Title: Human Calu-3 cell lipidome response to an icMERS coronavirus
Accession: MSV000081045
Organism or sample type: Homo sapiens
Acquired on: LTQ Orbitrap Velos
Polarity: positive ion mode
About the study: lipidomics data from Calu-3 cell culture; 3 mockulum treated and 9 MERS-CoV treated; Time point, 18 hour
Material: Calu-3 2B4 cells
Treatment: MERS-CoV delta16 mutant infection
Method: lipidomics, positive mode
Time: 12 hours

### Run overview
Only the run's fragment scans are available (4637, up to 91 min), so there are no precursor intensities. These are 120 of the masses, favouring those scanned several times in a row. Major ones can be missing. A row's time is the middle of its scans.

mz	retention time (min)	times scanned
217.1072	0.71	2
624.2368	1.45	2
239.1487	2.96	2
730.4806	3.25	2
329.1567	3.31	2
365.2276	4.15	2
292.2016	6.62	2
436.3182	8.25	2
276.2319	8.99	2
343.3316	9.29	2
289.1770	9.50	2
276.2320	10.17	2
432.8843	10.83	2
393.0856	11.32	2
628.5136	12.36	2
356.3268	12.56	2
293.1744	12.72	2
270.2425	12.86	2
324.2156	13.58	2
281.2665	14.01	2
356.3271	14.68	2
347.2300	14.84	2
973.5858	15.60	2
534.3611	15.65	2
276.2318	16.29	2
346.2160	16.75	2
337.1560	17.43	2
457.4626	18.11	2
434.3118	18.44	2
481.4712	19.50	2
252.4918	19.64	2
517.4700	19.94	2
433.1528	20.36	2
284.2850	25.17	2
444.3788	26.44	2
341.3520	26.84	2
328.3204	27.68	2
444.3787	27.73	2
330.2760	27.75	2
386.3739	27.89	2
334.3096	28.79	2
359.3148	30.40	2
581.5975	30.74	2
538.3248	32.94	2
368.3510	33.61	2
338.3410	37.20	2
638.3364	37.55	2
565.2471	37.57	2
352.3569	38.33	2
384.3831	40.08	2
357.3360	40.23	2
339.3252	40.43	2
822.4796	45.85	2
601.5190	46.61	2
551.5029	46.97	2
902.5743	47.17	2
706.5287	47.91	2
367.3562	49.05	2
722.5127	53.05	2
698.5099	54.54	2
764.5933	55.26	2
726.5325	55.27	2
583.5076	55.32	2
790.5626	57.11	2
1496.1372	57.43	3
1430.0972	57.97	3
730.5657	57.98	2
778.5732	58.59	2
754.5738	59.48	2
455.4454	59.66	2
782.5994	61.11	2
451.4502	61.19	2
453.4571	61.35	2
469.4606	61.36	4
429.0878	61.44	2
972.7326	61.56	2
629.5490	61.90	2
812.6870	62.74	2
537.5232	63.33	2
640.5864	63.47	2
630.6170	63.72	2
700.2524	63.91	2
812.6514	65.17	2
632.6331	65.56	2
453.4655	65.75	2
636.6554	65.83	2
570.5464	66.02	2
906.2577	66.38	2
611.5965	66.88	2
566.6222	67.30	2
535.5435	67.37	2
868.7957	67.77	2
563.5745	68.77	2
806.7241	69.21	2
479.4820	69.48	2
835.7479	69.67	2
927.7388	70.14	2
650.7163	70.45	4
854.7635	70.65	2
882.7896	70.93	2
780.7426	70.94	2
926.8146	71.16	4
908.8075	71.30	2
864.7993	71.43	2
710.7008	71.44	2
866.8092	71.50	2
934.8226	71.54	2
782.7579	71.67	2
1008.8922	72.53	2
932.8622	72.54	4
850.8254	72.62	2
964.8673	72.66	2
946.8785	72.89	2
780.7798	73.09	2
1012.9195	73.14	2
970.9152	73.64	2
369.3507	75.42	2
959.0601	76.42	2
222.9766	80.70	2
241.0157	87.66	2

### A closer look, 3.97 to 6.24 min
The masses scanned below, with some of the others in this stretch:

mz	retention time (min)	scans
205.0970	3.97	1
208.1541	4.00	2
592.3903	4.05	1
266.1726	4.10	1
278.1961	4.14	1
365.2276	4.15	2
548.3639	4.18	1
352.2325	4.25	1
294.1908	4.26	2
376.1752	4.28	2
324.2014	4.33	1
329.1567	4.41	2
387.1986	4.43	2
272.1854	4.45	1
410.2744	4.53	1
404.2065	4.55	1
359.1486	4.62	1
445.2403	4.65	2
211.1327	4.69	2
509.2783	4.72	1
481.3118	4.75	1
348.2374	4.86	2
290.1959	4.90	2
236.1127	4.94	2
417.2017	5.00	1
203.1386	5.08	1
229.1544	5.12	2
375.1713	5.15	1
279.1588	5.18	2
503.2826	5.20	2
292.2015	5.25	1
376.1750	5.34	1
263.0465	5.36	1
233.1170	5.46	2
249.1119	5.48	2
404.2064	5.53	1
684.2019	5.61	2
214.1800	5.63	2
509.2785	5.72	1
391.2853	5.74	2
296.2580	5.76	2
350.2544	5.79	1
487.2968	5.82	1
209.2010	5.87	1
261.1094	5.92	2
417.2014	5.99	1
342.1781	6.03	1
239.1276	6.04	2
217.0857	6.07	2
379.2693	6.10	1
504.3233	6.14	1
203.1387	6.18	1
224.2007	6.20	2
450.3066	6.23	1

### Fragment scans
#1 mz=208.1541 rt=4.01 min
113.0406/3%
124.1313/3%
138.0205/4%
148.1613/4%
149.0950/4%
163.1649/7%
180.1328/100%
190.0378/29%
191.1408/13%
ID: Best ion formula, uncertain: C9H22NO4+. This scan alone may not settle the call. Much of the strong signal is not assigned to this ion.

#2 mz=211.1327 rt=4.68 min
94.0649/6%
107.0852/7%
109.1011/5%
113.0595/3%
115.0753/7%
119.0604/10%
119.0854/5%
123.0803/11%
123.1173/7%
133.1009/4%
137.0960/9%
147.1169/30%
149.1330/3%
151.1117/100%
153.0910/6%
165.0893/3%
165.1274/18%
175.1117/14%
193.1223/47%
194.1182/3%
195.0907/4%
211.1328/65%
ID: C12H19O3+; most likely C12H18O3 as [M+H]+. No structure assigned. Likely class: Lactones.
Structure candidates for C12H18O3 [M+H]+, most likely first:
  Jasmonic acid, CCC=CCC1C(=O)CCC1CC(=O)O, p=0.24
  9-ethyl-6,12-dioxatricyclo[7.2.1.01,7]dodecan-5-one, CCC12CCC3(CCCC(=O)OC3C1)O2, p=0.09
  4a,7,7-trimethyl-4,6,8,8a-tetrahydro-3H-chromene-2,5-dione, CC1(C)CC(=O)C2(C)CCC(=O)OC2C1, p=0.04
  2,5'-dimethyl-5'-vinylhexahydro-2,2'-bifuran-5(2h)-one, C=CC1(C)CCC(C2(C)CCC(=O)O2)O1, p=0.03
  none of these, p=0.60
Peaks:
  107.0852: C8H11+ loss of C4H8O3
  109.1011: C8H13+ loss of C4H6O3
  115.0753: C6H11O2+ loss of C6H8O
  119.0854: C9H11+ loss of C3H8O3
  123.0803: C8H11O+ loss of C4H8O2
  123.1173: C9H15+ loss of C3H4O3
  133.1009: C10H13+ loss of C2H6O3
  137.0960: C9H13O+ loss of C3H6O2
  147.1169: C11H15+ loss of CH2O2 + H2O
  151.1117: C10H15O+ loss of C2H4O2
  153.0910: C9H13O2+ loss of C3H6O
  165.1274: C11H17O+ loss of CH2O2
  175.1117: C12H15O+ loss of 2 H2O
  193.1223: C12H17O2+ loss of H2O
  211.1328: precursor

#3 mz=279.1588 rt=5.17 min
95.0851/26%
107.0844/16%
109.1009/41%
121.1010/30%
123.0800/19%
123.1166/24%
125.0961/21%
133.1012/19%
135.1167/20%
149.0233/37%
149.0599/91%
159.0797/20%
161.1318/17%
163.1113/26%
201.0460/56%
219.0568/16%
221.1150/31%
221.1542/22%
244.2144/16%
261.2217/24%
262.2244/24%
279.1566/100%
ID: Ion formula C16H23O4+; adduct and structure open.
Peaks:
  95.0851: C7H11+ loss of C9H12O4
  109.1009: C8H13+ loss of C8H10O4
  121.1010: C9H13+ loss of C7H10O4
  123.0800: C8H11O+ loss of C8H12O3
  123.1166: C9H15+ loss of C7H8O4
  125.0961: C8H13O+ loss of C8H10O3
  133.1012: C10H13+ loss of C6H10O4
  135.1167: C10H15+ loss of C6H8O4
  149.0233: C8H5O3+ loss of C8H18O
  149.0599: C9H9O2+ loss of C7H14O2
  159.0797: C11H11O+ loss of C5H12O3
  161.1318: C12H17+ loss of C4H6O4
  163.1113: C11H15O+ loss of C5H8O3
  221.1542: C14H21O2+ loss of C2H2O2
  279.1566: precursor

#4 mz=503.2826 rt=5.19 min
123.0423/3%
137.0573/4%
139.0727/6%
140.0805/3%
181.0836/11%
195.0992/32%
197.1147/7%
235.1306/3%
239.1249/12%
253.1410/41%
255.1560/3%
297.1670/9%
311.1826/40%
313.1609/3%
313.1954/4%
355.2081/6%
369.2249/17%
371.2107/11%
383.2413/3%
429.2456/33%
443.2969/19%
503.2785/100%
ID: Ranked ion formulas (unconfirmed): C23H44NaO10+ 0.17.

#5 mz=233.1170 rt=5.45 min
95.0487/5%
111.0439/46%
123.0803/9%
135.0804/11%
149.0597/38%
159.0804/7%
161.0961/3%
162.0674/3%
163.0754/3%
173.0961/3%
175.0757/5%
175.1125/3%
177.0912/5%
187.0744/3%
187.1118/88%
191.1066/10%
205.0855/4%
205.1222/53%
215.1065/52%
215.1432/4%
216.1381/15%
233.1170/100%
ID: C14H17O3+; most likely C14H16O3 as [M+H]+. No structure assigned.
Peaks:
  95.0487: C6H7O+ loss of C8H10O2
  111.0439: C6H7O2+ loss of C8H10O
  123.0803: C8H11O+ loss of C6H6O2
  135.0804: C9H11O+ loss of C5H6O2
  149.0597: C9H9O2+ loss of C5H8O
  159.0804: C11H11O+ loss of C3H6O2
  175.0757: C11H11O2+ loss of C3H6O
  177.0912: C11H13O2+ loss of C3H4O
  187.1118: C13H15O+ loss of CH2O2
  191.1066: C12H15O2+ loss of C2H2O
  205.0855: C12H13O3+ loss of C2H4
  205.1222: C13H17O2+ loss of CO
  215.1065: C14H15O2+ loss of H2O
  233.1170: precursor

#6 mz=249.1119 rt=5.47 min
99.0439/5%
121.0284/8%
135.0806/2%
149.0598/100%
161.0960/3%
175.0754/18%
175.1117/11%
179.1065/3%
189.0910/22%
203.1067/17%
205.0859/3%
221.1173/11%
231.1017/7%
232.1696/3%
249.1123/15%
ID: Ion formula C14H17O4+; adduct and structure open.
Peaks:
  99.0439: C5H7O2+ loss of C9H10O2
  121.0284: C7H5O2+ loss of C7H12O2
  149.0598: C9H9O2+ loss of C5H8O2
  175.0754: C11H11O2+ loss of C3H6O2
  175.1117: C12H15O+ loss of C2H2O3
  189.0910: C12H13O2+ loss of C2H4O2
  203.1067: C13H15O2+ loss of CH2O2
  221.1173: C13H17O3+ loss of CO
  231.1017: C14H15O3+ loss of H2O
  249.1123: precursor

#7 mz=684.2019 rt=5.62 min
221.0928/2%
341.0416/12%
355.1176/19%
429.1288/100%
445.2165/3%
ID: Likely siloxane background ion. This scan alone may not settle the call.

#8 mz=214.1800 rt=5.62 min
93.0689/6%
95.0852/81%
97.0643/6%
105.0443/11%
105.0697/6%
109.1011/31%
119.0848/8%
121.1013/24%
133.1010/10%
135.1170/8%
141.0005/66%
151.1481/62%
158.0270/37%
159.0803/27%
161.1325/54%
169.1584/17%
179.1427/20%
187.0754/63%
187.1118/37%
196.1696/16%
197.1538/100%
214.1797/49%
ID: Ion formula C12H24NO2+; adduct and structure open.
Peaks:
  93.0689: C7H9+
  95.0852: C7H11+ loss of C5H13NO2
  97.0643: C6H9O+ loss of C6H15NO
  105.0697: C8H9+
  109.1011: C8H13+ loss of C4H11NO2
  119.0848: C9H11+
  121.1013: C9H13+
  133.1010: C10H13+
  135.1170: C10H15+
  151.1481: C11H19+ loss of CH5NO2
  161.1325: C12H17+ loss of 2 H2O + NH3
  169.1584: C11H21O+ loss of CH3NO
  179.1427: C12H19O+ loss of H2O + NH3
  196.1696: C12H22NO+ loss of H2O
  197.1538: C12H21O2+ loss of NH3
  214.1797: precursor

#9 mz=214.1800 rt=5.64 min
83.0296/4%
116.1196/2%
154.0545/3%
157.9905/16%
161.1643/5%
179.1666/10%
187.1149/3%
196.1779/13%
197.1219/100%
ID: Best ion formula, uncertain: C12H24NO2+. Much of the strong signal is not assigned to this ion.

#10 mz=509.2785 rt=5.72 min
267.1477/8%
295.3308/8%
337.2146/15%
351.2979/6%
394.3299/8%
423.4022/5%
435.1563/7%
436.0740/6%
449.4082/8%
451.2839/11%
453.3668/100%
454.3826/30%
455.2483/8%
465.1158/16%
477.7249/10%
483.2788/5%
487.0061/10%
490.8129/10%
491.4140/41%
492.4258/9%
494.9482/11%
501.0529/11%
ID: Best ion formula, uncertain: C29H43NaO4P+. This ion alone may not settle the call.

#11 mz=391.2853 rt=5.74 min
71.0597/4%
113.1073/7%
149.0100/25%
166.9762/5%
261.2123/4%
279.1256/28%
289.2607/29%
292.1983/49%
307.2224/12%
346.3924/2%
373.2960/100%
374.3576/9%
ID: Best ion formula, uncertain: C24H39O4+. This scan alone may not settle the call. Much of the strong signal is not assigned to this ion.

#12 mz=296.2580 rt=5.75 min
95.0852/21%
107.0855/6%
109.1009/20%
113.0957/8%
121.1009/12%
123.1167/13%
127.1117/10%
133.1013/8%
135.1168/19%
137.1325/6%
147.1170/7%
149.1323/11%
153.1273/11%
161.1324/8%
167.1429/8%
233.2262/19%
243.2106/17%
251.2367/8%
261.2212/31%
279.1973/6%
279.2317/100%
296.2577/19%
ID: Ion formula C18H34NO2+; adduct and structure open.
Peaks:
  95.0852: C7H11+
  107.0855: C8H11+ loss of C10H23NO2
  109.1009: C8H13+ loss of C10H21NO2
  113.0957: C7H13O+ loss of C11H21NO
  121.1009: C9H13+ loss of C9H21NO2
  123.1167: C9H15+ loss of C9H19NO2
  127.1117: C8H15O+ loss of C10H19NO
  133.1013: C10H13+
  135.1168: C10H15+ loss of C8H19NO2
  137.1325: C10H17+ loss of C8H17NO2
  147.1170: C11H15+
  149.1323: C11H17+ loss of C7H17NO2
  153.1273: C10H17O+ loss of C8H17NO
  161.1324: C12H17+
  167.1429: C11H19O+ loss of C7H15NO
  233.2262: C17H29+ loss of CH5NO2
  243.2106: C18H27+ loss of 2 H2O + NH3
  251.2367: C17H31O+ loss of CH3NO
  261.2212: C18H29O+ loss of H2O + NH3
  279.2317: C18H31O2+ loss of NH3
  296.2577: precursor

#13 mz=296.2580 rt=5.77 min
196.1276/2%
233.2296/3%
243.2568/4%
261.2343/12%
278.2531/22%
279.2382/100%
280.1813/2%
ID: Ion formula C18H34NO2+; adduct and structure open. This scan alone may not settle the call. Much of the strong signal is not assigned to this ion.

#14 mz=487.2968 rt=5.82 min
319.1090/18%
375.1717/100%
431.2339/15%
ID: [M+H]+ of C29H43O4P; best candidate, uncertain: CC(C)(C)c1cc2c(c(C(C)(C)C)c1)OP(=O)(O)Oc1c(cc(C(C)(C)C)cc1C(C)(C)C)C2. Likely class: Organic phosphoric acids and derivatives.
Structure candidates for C29H43O4P [M+H]+, most likely first:
  CC(C)(C)c1cc2c(c(C(C)(C)C)c1)OP(=O)(O)Oc1c(cc(C(C)(C)C)cc1C(C)(C)C)C2, p=0.53
  CC(C)(C)c1ccc2c(C(C)(C)C)c1Cc1c(C(C)(C)C)ccc(c1C(C)(C)C)OP(=O)(O)O2, p=0.04
  COP1(=O)Oc2c(cc(C(C)(C)C)cc2C(C)(C)C)-c2cc(C(C)(C)C)cc(C(C)(C)C)c2O1, p=0.04
  CC(C)(C)c1cc2c(c(C(C)(C)C)c1)Cc1c(cc(C(C)(C)C)cc1C(C)(C)C)OP(=O)(O)O2, p=0.04
  none of these, p=0.35
Peaks:
  319.1090: C17H20O4P+ loss of C12H24
  375.1717: C21H28O4P+ loss of C8H16
  431.2339: C25H36O4P+ loss of C4H8

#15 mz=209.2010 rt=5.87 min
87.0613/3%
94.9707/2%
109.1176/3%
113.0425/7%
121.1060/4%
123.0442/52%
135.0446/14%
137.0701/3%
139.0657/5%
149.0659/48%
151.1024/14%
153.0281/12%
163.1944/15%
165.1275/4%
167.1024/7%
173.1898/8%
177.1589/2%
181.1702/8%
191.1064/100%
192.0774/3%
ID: Unassigned.

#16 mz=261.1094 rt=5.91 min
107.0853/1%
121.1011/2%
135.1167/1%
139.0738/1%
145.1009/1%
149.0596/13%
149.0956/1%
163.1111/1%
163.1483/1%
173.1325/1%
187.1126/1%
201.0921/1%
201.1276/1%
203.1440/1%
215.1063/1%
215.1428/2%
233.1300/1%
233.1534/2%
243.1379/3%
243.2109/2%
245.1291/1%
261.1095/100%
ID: C13H18NaO4+; most likely C13H18O4 as [M+Na]+. No structure assigned. This ion alone may not settle the call.
Peaks:
  107.0853: C8H11+ loss of C5H7NaO4
  121.1011: C9H13+ loss of C4H5NaO4
  135.1167: C10H15+ loss of C3H3NaO4
  139.0738: C6H12NaO2+ loss of C7H6O2
  145.1009: C11H13+ loss of C2H5NaO4
  149.0596: C9H9O2+ loss of C4H9NaO2
  149.0956: C10H13O+ loss of C3H5NaO3
  163.1111: C11H15O+ loss of C2H3NaO3
  187.1126: C13H15O+
  261.1095: precursor

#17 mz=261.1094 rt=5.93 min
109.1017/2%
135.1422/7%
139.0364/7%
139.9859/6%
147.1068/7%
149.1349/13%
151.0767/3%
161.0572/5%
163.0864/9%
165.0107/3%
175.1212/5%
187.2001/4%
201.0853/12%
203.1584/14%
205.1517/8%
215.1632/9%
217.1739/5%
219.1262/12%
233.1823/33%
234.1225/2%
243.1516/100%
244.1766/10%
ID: Best ion formula, uncertain: C13H18NaO4+. This scan alone may not settle the call.

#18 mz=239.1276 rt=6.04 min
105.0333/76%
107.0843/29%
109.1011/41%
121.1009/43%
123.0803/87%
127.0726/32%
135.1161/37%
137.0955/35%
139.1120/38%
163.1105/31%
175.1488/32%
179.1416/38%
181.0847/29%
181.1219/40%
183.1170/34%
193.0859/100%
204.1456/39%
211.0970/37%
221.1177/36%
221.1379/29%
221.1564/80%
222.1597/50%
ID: Ion formula C13H19O4+; adduct and structure open.
Peaks:
  105.0333: C7H5O+ loss of C6H14O3
  109.1011: C8H13+ loss of C5H6O4
  121.1009: C9H13+ loss of C4H6O4
  123.0803: C8H11O+ loss of C5H8O3
  135.1161: C10H15+ loss of C3H4O4
  137.0955: C9H13O+ loss of C4H6O3
  139.1120: C9H15O+ loss of C4H4O3
  181.1219: C11H17O2+ loss of C2H2O2
  193.0859: C11H13O3+ loss of C2H6O
  211.0970: C11H15O4+ loss of C2H4
  221.1177: C13H17O3+ loss of H2O

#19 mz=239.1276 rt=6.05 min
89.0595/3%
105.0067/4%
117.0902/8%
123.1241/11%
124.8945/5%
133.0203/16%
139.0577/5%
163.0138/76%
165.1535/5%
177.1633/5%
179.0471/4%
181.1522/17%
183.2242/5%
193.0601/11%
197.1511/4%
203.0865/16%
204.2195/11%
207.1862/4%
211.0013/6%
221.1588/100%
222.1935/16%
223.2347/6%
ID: Best ion formula, uncertain: C13H19O4+. This scan alone may not settle the call. Much of the strong signal is not assigned to this ion.

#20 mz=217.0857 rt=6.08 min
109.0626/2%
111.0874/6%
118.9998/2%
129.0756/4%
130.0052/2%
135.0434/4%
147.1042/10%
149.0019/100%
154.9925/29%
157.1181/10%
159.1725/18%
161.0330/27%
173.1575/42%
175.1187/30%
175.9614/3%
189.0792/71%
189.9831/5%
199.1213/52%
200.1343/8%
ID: Ion formula C13H13O3+; adduct and structure open. This scan alone may not settle the call. Much of the strong signal is not assigned to this ion.

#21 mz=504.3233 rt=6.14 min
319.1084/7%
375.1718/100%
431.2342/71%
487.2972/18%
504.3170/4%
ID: Best ion formula, uncertain: C29H47NO4P+.
Structure candidates for C29H43O4P [M+NH4]+, most likely first:
  CC(C)(C)c1cc2c(c(C(C)(C)C)c1)OP(=O)(O)Oc1c(cc(C(C)(C)C)cc1C(C)(C)C)C2, p=0.47
  none of these, p=0.53
Peaks:
  319.1084: C17H20O4P+ loss of C12H27N
  375.1718: C21H28O4P+ loss of C8H19N
  431.2342: C25H36O4P+ loss of C4H11N
  487.2972: C29H44O4P+ loss of NH3

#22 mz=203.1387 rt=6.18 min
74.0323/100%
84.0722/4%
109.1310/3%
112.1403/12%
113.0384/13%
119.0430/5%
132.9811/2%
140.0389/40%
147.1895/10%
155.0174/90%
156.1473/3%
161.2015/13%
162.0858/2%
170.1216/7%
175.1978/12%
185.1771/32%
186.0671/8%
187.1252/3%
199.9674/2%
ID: Best ion formula, uncertain: C9H19N2O3+. This scan alone may not settle the call. Much of the strong signal is not assigned to this ion.

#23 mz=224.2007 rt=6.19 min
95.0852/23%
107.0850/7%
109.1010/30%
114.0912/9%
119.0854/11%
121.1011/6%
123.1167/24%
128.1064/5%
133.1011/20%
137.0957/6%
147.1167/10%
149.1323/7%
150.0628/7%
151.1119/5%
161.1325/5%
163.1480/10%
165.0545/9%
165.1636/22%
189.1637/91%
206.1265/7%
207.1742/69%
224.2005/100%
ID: A weak lead: FA 14:2 amide, C14H25NO, [M+H]+.
Peaks:
  95.0852: C7H11+ loss of C7H15NO
  107.0850: C8H11+ loss of C6H15NO
  109.1010: C8H13+ loss of C6H13NO
  114.0912: C6H12NO+ loss of C8H14
  119.0854: C9H11+
  121.1011: C9H13+ loss of C5H13NO
  123.1167: C9H15+ loss of C5H11NO
  128.1064: C7H14NO+ loss of C7H12
  137.0957: C9H13O+ loss of C5H13N
  147.1167: C11H15+
  149.1323: C11H17+ loss of C3H9NO
  151.1119: C10H15O+ loss of C4H11N
  161.1325: C12H17+
  163.1480: C12H19+ loss of C2H7NO
  165.1636: C12H21+ loss of C2H5NO
  189.1637: C14H21+ loss of H2O + NH3
  207.1742: C14H23O+ loss of NH3
  224.2005: precursor

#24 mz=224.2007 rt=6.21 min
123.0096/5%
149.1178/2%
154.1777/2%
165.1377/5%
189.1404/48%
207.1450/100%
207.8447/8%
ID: Best ion formula, uncertain: C14H26NO+. Much of the strong signal is not assigned to this ion.

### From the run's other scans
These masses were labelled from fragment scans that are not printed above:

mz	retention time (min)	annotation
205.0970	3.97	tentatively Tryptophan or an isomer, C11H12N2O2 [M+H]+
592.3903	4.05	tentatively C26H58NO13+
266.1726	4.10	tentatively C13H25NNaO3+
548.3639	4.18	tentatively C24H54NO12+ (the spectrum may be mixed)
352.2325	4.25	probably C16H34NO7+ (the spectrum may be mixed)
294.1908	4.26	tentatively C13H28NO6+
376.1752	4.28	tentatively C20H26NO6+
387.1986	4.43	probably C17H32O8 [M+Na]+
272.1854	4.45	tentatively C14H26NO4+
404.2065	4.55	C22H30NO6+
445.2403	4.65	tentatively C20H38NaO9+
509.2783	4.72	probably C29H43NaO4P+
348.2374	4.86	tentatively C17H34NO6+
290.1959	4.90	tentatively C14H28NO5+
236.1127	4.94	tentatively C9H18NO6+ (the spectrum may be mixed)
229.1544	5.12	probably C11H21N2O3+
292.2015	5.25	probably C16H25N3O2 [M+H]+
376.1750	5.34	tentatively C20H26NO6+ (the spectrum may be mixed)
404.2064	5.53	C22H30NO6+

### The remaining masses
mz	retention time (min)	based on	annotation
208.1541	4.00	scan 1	tentatively C9H22NO4+ (the spectrum may be mixed)
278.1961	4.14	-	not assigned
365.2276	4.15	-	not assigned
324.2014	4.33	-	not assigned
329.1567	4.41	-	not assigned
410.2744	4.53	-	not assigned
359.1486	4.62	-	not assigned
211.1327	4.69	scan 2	probably C12H18O3 [M+H]+
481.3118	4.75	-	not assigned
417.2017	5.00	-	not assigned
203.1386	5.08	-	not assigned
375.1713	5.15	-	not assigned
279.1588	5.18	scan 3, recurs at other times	C16H23O4+ (perhaps background, or a peak's tail)
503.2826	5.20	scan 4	not assigned
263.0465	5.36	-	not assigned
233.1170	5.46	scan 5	probably C14H16O3 [M+H]+
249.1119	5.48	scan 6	C14H17O4+
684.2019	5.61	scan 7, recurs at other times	probably a siloxane background ion (perhaps background, or a peak's tail)
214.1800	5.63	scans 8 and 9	C12H24NO2+
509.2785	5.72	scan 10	tentatively C29H43NaO4P+
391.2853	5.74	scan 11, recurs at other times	tentatively C24H39O4+ (the spectrum may be mixed) (perhaps background, or a peak's tail)
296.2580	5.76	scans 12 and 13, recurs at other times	C18H34NO2+ (perhaps background, or a peak's tail)
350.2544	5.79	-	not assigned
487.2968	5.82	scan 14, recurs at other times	tentatively CC(C)(C)c1cc2c(c(C(C)(C)C)c1)OP(=O)(O)Oc1c(cc(C(C)(C)C)cc1C(C)(C)C)C2, C29H43O4P [M+H]+, usually a lab contaminant (perhaps background, or a peak's tail)
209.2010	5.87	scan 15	not assigned
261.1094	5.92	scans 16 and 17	probably C13H18O4 [M+Na]+
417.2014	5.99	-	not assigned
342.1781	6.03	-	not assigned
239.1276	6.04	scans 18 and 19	C13H19O4+
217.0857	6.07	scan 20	probably C13H13O3+ (the spectrum may be mixed)
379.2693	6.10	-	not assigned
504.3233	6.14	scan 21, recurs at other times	tentatively C29H47NO4P+ (perhaps background, or a peak's tail)
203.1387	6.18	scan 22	tentatively C9H19N2O3+ (the spectrum may be mixed)
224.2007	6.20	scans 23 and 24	tentatively FA 14:2 amide, C14H25NO [M+H]+
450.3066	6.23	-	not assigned